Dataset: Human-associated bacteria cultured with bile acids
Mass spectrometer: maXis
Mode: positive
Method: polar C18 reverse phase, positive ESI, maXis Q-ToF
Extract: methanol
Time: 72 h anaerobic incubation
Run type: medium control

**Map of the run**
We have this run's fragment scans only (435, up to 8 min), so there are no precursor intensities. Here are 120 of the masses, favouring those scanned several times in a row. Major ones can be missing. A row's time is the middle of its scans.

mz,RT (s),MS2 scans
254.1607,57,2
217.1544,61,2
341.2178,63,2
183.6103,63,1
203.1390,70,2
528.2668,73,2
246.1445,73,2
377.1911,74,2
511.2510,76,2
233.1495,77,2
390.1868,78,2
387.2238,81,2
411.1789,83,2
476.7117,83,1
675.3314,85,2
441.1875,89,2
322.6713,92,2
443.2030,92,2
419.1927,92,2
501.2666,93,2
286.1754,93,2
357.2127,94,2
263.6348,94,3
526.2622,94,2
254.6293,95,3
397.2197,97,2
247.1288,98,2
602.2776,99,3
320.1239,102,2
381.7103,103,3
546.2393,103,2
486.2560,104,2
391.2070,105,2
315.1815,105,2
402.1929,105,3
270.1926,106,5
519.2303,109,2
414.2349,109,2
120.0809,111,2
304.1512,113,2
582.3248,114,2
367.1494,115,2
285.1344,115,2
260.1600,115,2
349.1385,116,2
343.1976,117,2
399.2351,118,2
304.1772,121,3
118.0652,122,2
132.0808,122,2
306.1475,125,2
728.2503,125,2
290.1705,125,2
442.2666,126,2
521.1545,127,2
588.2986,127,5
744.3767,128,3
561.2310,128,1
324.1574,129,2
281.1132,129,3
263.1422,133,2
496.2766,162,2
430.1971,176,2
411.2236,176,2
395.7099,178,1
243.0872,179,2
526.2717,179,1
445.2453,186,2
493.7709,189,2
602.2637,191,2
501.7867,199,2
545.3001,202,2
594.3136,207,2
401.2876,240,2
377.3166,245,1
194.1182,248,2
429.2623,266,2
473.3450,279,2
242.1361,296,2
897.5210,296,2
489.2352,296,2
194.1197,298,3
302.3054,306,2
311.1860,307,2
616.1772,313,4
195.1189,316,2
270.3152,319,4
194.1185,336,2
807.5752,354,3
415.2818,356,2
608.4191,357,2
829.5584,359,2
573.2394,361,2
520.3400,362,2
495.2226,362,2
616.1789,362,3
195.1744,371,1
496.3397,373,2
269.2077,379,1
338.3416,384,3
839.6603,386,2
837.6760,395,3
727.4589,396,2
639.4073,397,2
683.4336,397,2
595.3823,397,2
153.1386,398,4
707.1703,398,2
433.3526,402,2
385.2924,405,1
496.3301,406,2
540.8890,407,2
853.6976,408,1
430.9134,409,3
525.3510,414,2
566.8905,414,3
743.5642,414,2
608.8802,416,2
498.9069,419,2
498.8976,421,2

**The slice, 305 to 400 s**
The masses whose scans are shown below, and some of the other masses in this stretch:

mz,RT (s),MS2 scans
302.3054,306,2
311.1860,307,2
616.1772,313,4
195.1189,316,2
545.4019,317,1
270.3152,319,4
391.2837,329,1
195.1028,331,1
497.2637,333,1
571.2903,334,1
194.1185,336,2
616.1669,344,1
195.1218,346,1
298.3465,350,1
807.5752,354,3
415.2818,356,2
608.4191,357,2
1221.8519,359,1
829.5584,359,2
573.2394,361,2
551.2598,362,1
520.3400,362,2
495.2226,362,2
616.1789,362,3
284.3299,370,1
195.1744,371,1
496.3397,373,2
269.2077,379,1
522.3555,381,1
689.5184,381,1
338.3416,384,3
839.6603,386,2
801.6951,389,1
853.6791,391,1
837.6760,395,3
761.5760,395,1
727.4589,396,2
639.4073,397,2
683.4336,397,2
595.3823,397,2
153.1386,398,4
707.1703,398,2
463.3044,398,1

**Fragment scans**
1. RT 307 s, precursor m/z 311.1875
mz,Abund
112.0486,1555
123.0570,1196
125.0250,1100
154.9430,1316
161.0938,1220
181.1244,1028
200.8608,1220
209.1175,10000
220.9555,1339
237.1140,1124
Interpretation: Tentative composition C17H27O5+. This scan alone may not settle the call.
Assigned peaks: m/z 237.1140 C13H17O4+ (C4H10O lost); m/z 209.1175 C12H17O3+

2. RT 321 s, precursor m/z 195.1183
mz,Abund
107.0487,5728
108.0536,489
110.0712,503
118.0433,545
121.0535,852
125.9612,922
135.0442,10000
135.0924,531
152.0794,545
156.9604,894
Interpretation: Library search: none. No confident formula.

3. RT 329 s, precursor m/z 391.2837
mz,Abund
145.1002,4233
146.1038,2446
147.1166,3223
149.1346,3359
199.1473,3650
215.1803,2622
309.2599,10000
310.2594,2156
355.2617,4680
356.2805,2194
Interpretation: Ion formula C24H39O4+; adduct and structure open.

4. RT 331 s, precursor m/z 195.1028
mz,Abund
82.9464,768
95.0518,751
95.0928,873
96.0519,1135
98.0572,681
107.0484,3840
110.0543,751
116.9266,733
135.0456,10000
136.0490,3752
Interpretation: Tentative composition C11H15O3+. This scan alone may not settle the call. Some main peaks are unassigned, so the spectrum may be mixed.

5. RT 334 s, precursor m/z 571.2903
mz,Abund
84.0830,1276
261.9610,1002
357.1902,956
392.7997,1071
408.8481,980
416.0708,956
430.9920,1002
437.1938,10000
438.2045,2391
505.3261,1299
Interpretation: Tentative composition C32H43O9+. This scan alone may not settle the call.

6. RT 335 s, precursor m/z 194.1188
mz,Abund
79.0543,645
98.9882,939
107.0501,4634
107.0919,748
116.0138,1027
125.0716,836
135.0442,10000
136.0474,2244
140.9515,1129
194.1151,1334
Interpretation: Ion formula C11H16NO2+; adduct and structure open. This scan alone may not settle the call.
Assigned peaks: m/z 135.0442 C8H7O2+ (C3H9N lost); m/z 107.0501 C7H7O+ (C4H9NO lost); m/z 79.0543 C6H7+

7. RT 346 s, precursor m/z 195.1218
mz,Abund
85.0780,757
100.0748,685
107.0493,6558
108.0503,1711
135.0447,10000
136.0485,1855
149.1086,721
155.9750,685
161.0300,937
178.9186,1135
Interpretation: Ion formula C11H16NO2+; adduct and structure open. The selected precursor is its M+1 isotope peak.

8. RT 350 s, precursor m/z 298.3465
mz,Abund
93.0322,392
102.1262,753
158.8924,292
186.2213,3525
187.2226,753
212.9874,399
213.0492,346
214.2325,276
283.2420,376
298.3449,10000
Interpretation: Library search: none. Ranked ion formulas (unconfirmed): C20H44N+ 0.22.

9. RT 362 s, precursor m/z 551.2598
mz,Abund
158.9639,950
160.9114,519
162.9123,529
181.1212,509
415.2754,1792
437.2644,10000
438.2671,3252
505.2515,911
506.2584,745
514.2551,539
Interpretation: Tentative composition C30H40NaO8+. This scan alone may not settle the call.

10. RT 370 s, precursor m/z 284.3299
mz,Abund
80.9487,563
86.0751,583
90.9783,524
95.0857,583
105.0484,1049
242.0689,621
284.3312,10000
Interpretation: Tentative composition C19H42N+. This scan alone may not settle the call.

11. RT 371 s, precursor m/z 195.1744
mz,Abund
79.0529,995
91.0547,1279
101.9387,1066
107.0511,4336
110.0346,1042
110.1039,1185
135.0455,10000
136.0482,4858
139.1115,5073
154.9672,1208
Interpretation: Ion formula C13H23O+; adduct and structure open. This scan alone may not settle the call. Some main peaks are unassigned, so the spectrum may be mixed.

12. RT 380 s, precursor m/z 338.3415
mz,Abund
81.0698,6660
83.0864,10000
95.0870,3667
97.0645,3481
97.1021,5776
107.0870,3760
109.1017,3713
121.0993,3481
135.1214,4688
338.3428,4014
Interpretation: Ion formula C22H44NO+; adduct and structure open. This scan alone may not settle the call.

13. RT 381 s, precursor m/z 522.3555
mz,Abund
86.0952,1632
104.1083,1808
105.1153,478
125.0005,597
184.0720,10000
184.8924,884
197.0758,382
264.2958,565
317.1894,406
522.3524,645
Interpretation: Ion formula C26H53NO7P+; adduct and structure open. This scan alone may not settle the call.

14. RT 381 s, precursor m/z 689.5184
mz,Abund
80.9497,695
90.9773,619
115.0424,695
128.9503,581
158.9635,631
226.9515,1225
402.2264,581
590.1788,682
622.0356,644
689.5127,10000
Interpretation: Reads as inorganic or metal-containing ion.

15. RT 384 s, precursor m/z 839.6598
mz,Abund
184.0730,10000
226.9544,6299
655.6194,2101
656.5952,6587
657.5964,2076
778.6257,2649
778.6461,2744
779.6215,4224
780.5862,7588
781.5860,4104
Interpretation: Tentative composition C46H93N2NaO7P+. This scan alone may not settle the call.
Assigned peaks: m/z 781.5860 C42H83N2NaO7P+ (C4H10 lost); m/z 780.5862 C43H84NNaO7P+ (C3H9N lost); m/z 778.6461 C45H90NNaO5P+ (CH3NO2 lost)

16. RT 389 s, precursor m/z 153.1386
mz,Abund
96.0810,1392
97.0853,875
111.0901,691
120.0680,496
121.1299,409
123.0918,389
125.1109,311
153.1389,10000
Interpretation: Ion formula C9H17N2+; adduct and structure open. This scan alone may not settle the call.

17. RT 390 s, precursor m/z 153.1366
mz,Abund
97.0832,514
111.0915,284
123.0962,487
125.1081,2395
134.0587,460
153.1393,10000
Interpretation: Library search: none. No confident formula. Fragments with one fitting formula: 111.0915 C6H11N2+.

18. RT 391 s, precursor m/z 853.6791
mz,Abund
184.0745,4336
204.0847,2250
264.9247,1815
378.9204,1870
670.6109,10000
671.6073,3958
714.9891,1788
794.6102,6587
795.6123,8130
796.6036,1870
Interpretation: Tentatively the lipid SM 42:1;O3 (C47H95N2O7P, [M+Na]+). This scan alone may not settle the call.
Assigned peaks: m/z 794.6102 C44H86NNaO7P+ (C3H9N lost); m/z 671.6073 C41H80N2NaO3+

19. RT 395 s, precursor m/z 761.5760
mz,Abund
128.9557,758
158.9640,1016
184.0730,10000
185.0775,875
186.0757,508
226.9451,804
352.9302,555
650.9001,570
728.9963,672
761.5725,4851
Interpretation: Tentative composition C41H82N2O8P+.
Assigned peaks: m/z 184.0730 C5H15NO4P+

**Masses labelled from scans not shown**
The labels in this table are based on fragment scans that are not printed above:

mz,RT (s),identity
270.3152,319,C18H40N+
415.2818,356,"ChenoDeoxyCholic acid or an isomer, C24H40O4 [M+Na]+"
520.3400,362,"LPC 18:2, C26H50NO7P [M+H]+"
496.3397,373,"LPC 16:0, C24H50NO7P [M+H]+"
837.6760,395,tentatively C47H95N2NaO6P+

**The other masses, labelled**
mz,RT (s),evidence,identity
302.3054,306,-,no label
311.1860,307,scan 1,tentatively C17H27O5+
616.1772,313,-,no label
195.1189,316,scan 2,no label
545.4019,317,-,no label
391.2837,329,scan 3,probably C24H39O4+
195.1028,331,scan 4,tentatively C11H15O3+ (the spectrum may be mixed)
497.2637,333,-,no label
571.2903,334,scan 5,tentatively C32H43O9+
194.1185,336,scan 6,probably C11H16NO2+
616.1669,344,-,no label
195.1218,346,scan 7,perhaps an isotope peak of C11H16NO2+
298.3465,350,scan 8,no label
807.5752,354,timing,probably [2M+Na]+ of the molecule that gives 415.2818 (ChenoDeoxyCholic acid or an isomer)
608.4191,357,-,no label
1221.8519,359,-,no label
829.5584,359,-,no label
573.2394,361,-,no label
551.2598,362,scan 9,tentatively C30H40NaO8+
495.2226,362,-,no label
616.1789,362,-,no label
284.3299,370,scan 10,tentatively C19H42N+
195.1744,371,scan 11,probably C13H23O+ (the spectrum may be mixed)
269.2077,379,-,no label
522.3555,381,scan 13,probably C26H53NO7P+
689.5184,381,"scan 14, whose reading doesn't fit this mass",no label
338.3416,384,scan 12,probably C22H44NO+
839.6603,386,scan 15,tentatively C46H93N2NaO7P+
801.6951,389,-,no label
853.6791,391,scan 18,"tentatively SM 42:1;O3, C47H95N2O7P [M+Na]+"
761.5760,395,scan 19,tentatively C41H82N2O8P+
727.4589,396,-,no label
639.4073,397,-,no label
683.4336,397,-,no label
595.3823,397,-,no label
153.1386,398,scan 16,probably C9H17N2+
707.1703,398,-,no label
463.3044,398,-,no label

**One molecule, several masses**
- At 356 s, 2 masses probably come from one molecule, ChenoDeoxyCholic acid or an isomer (C24H40O4): 415.2818 [M+Na]+ and 807.5752 [2M+Na]+.